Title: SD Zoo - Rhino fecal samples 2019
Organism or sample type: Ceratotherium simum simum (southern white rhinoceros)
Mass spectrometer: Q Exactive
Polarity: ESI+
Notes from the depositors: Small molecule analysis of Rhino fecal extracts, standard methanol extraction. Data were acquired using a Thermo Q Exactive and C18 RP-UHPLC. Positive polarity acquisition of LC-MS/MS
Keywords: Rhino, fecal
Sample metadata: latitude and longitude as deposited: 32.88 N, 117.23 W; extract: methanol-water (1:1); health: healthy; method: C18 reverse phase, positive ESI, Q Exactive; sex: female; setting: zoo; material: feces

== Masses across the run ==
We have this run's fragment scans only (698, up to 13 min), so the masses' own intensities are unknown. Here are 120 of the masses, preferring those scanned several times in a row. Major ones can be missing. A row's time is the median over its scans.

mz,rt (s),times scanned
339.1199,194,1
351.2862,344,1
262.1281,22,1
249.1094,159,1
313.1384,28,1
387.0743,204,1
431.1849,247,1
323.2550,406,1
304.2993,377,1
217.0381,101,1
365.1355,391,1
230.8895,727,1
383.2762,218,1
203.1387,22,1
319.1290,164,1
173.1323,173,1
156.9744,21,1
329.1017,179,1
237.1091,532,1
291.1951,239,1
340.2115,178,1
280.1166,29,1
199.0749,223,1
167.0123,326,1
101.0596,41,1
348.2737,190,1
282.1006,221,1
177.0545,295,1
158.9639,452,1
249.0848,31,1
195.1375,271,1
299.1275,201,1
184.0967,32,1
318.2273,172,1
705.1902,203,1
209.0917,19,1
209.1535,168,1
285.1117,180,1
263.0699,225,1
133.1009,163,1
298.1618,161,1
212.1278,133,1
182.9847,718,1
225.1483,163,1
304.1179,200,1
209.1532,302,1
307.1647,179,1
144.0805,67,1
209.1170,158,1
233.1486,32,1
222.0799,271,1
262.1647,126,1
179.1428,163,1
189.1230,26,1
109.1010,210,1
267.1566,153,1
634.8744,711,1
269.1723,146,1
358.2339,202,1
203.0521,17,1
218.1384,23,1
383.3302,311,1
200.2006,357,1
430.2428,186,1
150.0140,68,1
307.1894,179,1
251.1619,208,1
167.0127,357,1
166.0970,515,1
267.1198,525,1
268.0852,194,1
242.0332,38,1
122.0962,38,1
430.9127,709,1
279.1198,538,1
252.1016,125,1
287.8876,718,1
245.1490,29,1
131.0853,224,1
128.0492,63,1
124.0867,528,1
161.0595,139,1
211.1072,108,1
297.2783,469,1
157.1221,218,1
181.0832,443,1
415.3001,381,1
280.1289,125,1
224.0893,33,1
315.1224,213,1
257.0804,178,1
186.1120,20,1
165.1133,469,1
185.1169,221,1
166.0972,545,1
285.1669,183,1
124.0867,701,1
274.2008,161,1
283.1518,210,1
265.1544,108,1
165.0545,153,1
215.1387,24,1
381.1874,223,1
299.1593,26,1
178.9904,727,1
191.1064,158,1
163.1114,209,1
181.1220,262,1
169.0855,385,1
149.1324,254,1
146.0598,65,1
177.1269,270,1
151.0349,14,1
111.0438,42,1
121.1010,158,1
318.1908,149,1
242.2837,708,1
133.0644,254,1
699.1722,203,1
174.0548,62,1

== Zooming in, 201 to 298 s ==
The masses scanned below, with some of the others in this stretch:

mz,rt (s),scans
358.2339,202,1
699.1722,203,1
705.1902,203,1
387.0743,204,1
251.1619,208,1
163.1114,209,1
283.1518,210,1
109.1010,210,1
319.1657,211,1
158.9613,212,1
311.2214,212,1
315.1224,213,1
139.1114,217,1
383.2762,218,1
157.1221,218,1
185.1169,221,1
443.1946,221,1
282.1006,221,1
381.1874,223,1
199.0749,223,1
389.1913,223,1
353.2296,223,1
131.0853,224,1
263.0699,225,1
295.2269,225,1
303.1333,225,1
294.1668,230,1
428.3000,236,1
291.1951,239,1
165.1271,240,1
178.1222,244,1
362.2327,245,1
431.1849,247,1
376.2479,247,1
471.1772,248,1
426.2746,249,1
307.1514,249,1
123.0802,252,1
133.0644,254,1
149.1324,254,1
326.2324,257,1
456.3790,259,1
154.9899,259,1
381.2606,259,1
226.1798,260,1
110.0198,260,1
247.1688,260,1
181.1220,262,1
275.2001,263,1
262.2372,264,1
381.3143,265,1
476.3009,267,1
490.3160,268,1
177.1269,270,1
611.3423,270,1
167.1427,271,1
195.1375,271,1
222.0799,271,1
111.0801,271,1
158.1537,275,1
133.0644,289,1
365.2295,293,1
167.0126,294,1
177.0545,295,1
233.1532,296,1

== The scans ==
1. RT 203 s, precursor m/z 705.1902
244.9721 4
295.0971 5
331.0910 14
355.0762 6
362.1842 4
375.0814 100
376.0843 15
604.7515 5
Best formula C32H36ClF3O12 as [M+H]+; not identified further.

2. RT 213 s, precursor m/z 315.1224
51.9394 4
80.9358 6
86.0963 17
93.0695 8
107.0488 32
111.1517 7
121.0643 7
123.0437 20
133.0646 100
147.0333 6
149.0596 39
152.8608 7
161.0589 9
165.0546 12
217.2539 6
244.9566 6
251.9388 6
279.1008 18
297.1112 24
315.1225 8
Formula C18H18O5 ([M+H]+), rings plus double bonds: 10. No structure assigned.
Peak assignments: 315.1225: C18H19O5+ precursor; 297.1112: C18H17O4+; 279.1008: C18H15O3+; 165.0546: C9H9O3+; 161.0589: C10H9O2+; 149.0596: C9H9O2+; 133.0646: C9H9O+; 123.0437: C7H7O2+; 121.0643: C8H9O+; 107.0488: C7H7O+; 93.0695: C7H9+

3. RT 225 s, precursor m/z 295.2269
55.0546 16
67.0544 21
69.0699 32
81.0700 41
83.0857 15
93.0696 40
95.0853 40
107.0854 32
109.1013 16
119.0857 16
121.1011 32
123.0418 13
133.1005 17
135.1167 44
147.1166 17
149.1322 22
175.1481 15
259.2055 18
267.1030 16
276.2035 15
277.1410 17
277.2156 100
The ion is C18H31O3+. Confidence 1.00.
Peak assignments: 277.2156: C18H29O2+; 259.2055: C18H27O+; 175.1481: C13H19+; 149.1322: C11H17+; 147.1166: C11H15+; 135.1167: C10H15+; 133.1005: C10H13+; 121.1011: C9H13+; 119.0857: C9H11+; 109.1013: C8H13+; 107.0854: C8H11+; 95.0853: C7H11+; 93.0696: C7H9+; 83.0857: C6H11+; 81.0700: C6H9+; 69.0699: C5H9+; 67.0544: C5H7+; 55.0546: C4H7+

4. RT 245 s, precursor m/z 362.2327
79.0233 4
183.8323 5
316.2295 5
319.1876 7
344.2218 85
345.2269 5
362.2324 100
The ion is C21H32NO4+. A better scan would help confirm this. Confidence 0.95.
Peak assignments: 362.2324: C21H32NO4+ precursor; 344.2218: C21H30NO3+

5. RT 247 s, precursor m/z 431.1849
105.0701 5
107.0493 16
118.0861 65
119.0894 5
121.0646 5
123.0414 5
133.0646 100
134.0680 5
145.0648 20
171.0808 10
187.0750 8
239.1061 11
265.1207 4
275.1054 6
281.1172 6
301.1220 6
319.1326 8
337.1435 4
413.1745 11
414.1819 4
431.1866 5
The ion is C27H27O5+. A better scan would help confirm this. Confidence 0.92.
Peak assignments: 431.1866: C27H27O5+ precursor; 413.1745: C27H25O4+; 337.1435: C21H21O4+; 319.1326: C21H19O3+; 301.1220: C21H17O2+; 281.1172: C18H17O3+; 275.1054: C19H15O2+; 239.1061: C16H15O2+; 187.0750: C12H11O2+; 171.0808: C12H11O+; 145.0648: C10H9O+; 133.0646: C9H9O+; 121.0646: C8H9O+; 107.0493: C7H7O+; 105.0701: C8H9+

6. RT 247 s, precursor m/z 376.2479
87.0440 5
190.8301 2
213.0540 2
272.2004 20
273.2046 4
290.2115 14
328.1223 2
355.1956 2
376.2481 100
Best ion formula, uncertain: C22H34NO4+. Confidence 0.70.
Peak assignments: 376.2481: C22H34NO4+ precursor; 290.2115: C18H28NO2+; 272.2004: C18H26NO+; 87.0440: C4H7O2+

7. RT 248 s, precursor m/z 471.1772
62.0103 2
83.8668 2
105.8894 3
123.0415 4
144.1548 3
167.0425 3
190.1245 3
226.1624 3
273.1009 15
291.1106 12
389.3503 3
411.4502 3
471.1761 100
The ion is C27H28NaO6+. Another ion of the same compound would help confirm this.

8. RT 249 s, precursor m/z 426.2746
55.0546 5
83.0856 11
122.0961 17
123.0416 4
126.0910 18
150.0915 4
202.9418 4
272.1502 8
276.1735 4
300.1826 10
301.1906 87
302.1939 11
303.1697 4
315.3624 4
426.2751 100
Best ion formula, uncertain: C25H36N3O3+. Confidence 0.69.
Peak assignments: 426.2751: C25H36N3O3+ precursor; 303.1697: C17H23N2O3+; 301.1906: C18H25N2O2+; 300.1826: C18H24N2O2+•; 276.1735: C20H22N+; 150.0915: C9H12NO+; 126.0910: C7H12NO+; 122.0961: C8H12N+; 83.0856: C6H11+; 55.0546: C4H7+

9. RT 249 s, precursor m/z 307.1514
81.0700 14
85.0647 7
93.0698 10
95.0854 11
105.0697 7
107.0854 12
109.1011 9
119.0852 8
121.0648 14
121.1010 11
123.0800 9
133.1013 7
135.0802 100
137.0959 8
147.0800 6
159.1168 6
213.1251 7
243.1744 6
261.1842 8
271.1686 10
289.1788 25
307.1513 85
Likely formula C15H24O5 ([M+Na]+, ion C15H24NaO5+). Confidence 0.79.
Peak assignments: 307.1513: C15H24NaO5+ precursor; 213.1251: C13H18NaO+; 159.1168: C12H15+; 147.0800: C10H11O+; 137.0959: C9H13O+; 135.0802: C9H11O+; 133.1013: C10H13+; 123.0800: C8H11O+; 121.1010: C9H13+; 121.0648: C8H9O+; 119.0852: C9H11+; 109.1011: C8H13+; 107.0854: C8H11+; 105.0697: C8H9+; 95.0854: C7H11+; 93.0698: C7H9+; 85.0647: C5H9O+; 81.0700: C6H9+

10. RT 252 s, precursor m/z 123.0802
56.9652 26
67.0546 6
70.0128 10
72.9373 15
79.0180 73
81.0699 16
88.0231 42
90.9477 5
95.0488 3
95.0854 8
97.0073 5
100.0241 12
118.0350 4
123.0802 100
Likely formula C8H10O ([M+H]+, ion C8H11O+).

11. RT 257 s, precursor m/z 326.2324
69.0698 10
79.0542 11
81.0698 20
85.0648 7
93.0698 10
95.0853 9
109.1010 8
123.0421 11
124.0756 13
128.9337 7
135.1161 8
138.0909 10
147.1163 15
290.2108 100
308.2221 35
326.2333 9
The ion is C18H32NO4+. Confidence 1.00.
Peak assignments: 326.2333: C18H32NO4+ precursor; 308.2221: C18H30NO3+; 290.2108: C18H28NO2+; 147.1163: C11H15+; 138.0909: C8H12NO+; 135.1161: C10H15+; 124.0756: C7H10NO+; 109.1010: C8H13+; 95.0853: C7H11+; 93.0698: C7H9+; 85.0648: C5H9O+; 81.0698: C6H9+; 79.0542: C6H7+; 69.0698: C5H9+

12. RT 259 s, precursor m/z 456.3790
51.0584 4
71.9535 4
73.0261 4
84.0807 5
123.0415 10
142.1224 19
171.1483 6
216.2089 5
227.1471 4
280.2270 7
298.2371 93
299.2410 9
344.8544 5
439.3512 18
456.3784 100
Likely formula C25H49N3O4 ([M+H]+, ion C25H50N3O4+). Confidence 0.83. Likely class: Fatty Acyls.
Peak assignments: 456.3784: C25H50N3O4+ precursor; 439.3512: C25H47N2O4+; 298.2371: C17H32NO3+; 280.2270: C17H30NO2+; 171.1483: C9H19N2O+; 142.1224: C8H16NO+; 84.0807: C5H10N+

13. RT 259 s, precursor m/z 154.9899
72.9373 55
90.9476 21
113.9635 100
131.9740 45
Reads as inorganic or metal-containing ion. Confidence 0.80.

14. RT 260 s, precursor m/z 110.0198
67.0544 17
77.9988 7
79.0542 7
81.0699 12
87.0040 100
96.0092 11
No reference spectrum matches. Formula: undetermined.

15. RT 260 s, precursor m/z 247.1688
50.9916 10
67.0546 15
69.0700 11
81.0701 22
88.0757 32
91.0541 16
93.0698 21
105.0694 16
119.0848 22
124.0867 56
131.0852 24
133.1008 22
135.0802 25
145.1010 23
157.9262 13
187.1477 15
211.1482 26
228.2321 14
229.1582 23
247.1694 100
The ion is C16H23O2+. Confidence 1.00.
Peak assignments: 247.1694: C16H23O2+ precursor; 229.1582: C16H21O+; 211.1482: C16H19+; 187.1477: C14H19+; 145.1010: C11H13+; 135.0802: C9H11O+; 133.1008: C10H13+; 131.0852: C10H11+; 119.0848: C9H11+; 105.0694: C8H9+; 93.0698: C7H9+; 91.0541: C7H7+; 81.0701: C6H9+; 69.0700: C5H9+; 67.0546: C5H7+

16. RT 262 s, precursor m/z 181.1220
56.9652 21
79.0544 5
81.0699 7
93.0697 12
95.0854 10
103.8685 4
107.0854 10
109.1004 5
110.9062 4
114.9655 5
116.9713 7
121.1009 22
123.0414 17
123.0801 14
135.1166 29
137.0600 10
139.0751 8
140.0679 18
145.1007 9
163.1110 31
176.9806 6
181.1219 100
[M+H]+ of C11H16O2; best candidate, uncertain: Dihydroactinidiolide, CC1(C)CCCC2(C)OC(=O)C=C12. Confidence 0.63. Likely class: Benzofurans.
Peak assignments: 181.1219: C11H17O2+ precursor; 163.1110: C11H15O+; 145.1007: C11H13+; 139.0751: C8H11O2+; 137.0600: C8H9O2+; 135.1166: C10H15+; 123.0801: C8H11O+; 121.1009: C9H13+; 109.1004: C8H13+; 107.0854: C8H11+; 95.0854: C7H11+; 93.0697: C7H9+; 81.0699: C6H9+; 79.0544: C6H7+
Candidates for C11H16O2 [M+H]+, with the chance of each: Dihydroactinidiolide, CC1(C)CCCC2(C)OC(=O)C=C12 0.63; 3,4-dimethyl-1-oxaspiro[4.5]dec-3-en-2-one, CC1=C(C)C2(CCCCC2)OC1=O 0.07; CC1=C(C)C2(C)CC(=O)OC2(C)C1 0.03; none of these 0.27

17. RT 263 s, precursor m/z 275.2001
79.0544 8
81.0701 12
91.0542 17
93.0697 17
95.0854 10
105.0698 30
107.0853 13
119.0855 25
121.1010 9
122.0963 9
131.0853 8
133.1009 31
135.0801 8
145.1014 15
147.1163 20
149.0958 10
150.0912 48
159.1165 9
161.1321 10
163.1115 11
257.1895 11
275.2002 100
The ion is C18H27O2+. Confidence 1.00.
Peak assignments: 275.2002: C18H27O2+ precursor; 257.1895: C18H25O+; 163.1115: C11H15O+; 161.1321: C12H17+; 159.1165: C12H15+; 149.0958: C10H13O+; 147.1163: C11H15+; 145.1014: C11H13+; 135.0801: C9H11O+; 133.1009: C10H13+; 131.0853: C10H11+; 121.1010: C9H13+; 119.0855: C9H11+; 107.0853: C8H11+; 105.0698: C8H9+; 95.0854: C7H11+; 93.0697: C7H9+; 91.0542: C7H7+; 81.0701: C6H9+; 79.0544: C6H7+

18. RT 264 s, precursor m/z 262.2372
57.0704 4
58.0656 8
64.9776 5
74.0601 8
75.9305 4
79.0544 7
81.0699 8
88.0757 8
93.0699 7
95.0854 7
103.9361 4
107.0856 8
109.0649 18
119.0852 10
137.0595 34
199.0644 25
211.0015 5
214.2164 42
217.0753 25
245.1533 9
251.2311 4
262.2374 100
Best ion formula, uncertain: C14H32NO3+. Confidence 0.70.
Peak assignments: 262.2374: C14H32NO3+ precursor; 214.2164: C13H28NO+; 119.0852: C9H11+; 109.0649: C7H9O+; 107.0856: C8H11+; 95.0854: C7H11+; 93.0699: C7H9+; 88.0757: C4H10NO+; 81.0699: C6H9+; 79.0544: C6H7+; 74.0601: C3H8NO+; 58.0656: C3H8N+; 57.0704: C4H9+
Candidates for C14H32NO3 [M]+, with the chance of each: CCCCCCCCCC[N+](CO)(CO)CCO (in silico) 0.11; CCCCCCCCCC[N+](O)(CCO)CCO (in silico) 0.06; none of these 0.83

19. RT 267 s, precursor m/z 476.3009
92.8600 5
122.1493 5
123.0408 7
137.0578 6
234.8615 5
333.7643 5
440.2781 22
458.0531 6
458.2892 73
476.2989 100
The ion is C27H42NO6+. A better scan would help confirm this. Confidence 0.93.
Peak assignments: 476.2989: C27H42NO6+ precursor; 458.2892: C27H40NO5+; 440.2781: C27H38NO4+

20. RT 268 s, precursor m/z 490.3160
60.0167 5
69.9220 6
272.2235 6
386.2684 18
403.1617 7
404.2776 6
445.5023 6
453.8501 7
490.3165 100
Best ion formula, uncertain: C28H44NO6+. A better scan would help confirm this.

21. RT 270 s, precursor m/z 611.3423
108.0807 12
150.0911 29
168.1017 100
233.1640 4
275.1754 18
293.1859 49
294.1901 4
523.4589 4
Likely formula C33H46N4O7 ([M+H]+, ion C33H47N4O7+). Confidence 0.79. Likely class: Tetrapyrroles and derivatives. A better scan would help confirm this.
Peak assignments: 293.1859: C16H25N2O3+; 275.1754: C16H23N2O2+; 233.1640: C14H21N2O+; 168.1017: C9H14NO2+; 150.0911: C9H12NO+; 108.0807: C7H10N+

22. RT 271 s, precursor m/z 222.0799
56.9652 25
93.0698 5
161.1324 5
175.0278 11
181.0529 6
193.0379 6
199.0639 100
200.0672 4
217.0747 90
Reads as calcium adduct ion (CaC10H16NO2+). Confidence 0.53.

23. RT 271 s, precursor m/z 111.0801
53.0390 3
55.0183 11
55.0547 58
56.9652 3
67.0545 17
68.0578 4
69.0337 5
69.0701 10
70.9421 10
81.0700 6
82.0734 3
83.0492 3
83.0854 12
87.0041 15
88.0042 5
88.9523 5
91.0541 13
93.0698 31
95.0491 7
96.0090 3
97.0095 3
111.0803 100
Likely formula C7H10O ([M+H]+, ion C7H11O+). Confidence 0.78.
Peak assignments: 111.0803: C7H11O+ precursor; 95.0491: C6H7O+; 93.0698: C7H9+; 83.0854: C6H11+; 83.0492: C5H7O+; 81.0700: C6H9+; 69.0701: C5H9+; 69.0337: C4H5O+; 67.0545: C5H7+; 55.0547: C4H7+; 55.0183: C3H3O+; 53.0390: C4H5+

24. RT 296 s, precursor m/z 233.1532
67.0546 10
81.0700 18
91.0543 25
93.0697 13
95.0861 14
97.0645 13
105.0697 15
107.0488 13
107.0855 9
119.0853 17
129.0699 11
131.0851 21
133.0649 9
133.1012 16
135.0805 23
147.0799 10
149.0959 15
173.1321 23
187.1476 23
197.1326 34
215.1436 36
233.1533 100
The ion is C15H21O2+. Confidence 1.00.
Peak assignments: 233.1533: C15H21O2+ precursor; 215.1436: C15H19O+; 197.1326: C15H17+; 187.1476: C14H19+; 173.1321: C13H17+; 149.0959: C10H13O+; 147.0799: C10H11O+; 135.0805: C9H11O+; 133.1012: C10H13+; 133.0649: C9H9O+; 131.0851: C10H11+; 129.0699: C10H9+; 119.0853: C9H11+; 107.0855: C8H11+; 107.0488: C7H7O+; 105.0697: C8H9+; 97.0645: C6H9O+; 95.0861: C7H11+; 93.0697: C7H9+; 91.0543: C7H7+; 81.0700: C6H9+; 67.0546: C5H7+
Candidates for C15H20O2 [M+H]+, with the chance of each: C=C1C(=O)OC2CC3(C)CCCC(=C)C3CC12 0.15; none of these 0.85

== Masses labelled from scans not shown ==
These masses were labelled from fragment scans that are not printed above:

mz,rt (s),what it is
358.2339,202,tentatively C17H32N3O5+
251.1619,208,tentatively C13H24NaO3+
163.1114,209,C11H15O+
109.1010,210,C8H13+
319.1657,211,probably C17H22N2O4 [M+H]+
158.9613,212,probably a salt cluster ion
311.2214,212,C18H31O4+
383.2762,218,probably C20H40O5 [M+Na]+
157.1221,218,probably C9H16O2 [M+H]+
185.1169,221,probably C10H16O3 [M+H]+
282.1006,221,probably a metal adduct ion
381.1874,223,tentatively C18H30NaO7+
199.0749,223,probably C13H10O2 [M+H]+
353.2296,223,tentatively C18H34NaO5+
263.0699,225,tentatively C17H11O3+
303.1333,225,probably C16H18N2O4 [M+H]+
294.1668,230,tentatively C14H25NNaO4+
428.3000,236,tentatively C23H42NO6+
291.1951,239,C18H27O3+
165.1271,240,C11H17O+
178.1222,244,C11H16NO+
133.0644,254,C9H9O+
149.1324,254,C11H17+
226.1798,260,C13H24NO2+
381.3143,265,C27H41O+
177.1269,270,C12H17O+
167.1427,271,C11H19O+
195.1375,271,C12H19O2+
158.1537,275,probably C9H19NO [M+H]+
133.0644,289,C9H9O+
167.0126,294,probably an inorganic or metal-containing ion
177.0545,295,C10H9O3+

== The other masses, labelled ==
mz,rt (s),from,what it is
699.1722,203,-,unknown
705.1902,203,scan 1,probably C32H36ClF3O12 [M+H]+
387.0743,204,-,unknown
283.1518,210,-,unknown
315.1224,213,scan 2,probably C18H18O5 [M+H]+
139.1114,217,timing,probably [M+H-H2O]+ of the molecule that gives 157.1221 (C9H16O2)
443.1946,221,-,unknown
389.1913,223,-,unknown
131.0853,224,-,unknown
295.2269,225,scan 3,C18H31O3+
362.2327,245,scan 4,probably C21H32NO4+
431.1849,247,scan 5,probably C27H27O5+
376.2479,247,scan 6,tentatively C22H34NO4+
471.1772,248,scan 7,probably C27H28NaO6+
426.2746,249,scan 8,tentatively C25H36N3O3+
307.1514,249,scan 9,probably C15H24O5 [M+Na]+
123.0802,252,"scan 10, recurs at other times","probably C8H10O [M+H]+ (perhaps background, or a peak's tail)"
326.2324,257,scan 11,C18H32NO4+
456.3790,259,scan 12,probably C25H49N3O4 [M+H]+
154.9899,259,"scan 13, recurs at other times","probably an inorganic or metal-containing ion (perhaps background, or a peak's tail)"
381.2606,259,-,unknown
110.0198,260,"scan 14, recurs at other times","unknown (perhaps background, or a peak's tail)"
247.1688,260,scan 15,C16H23O2+
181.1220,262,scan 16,"tentatively Dihydroactinidiolide, C11H16O2 [M+H]+"
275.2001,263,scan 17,C18H27O2+
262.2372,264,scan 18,tentatively C14H32NO3+
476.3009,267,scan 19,probably C27H42NO6+
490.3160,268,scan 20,tentatively C28H44NO6+
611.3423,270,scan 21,probably C33H46N4O7 [M+H]+
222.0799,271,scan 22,probably a calcium adduct ion
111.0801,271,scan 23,probably C7H10O [M+H]+
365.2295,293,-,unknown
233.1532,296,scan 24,C15H21O2+

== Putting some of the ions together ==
- At 218 s, 2 masses probably come from one molecule, C9H16O2: 157.1221 [M+H]+ and 139.1114 [M+H-H2O]+.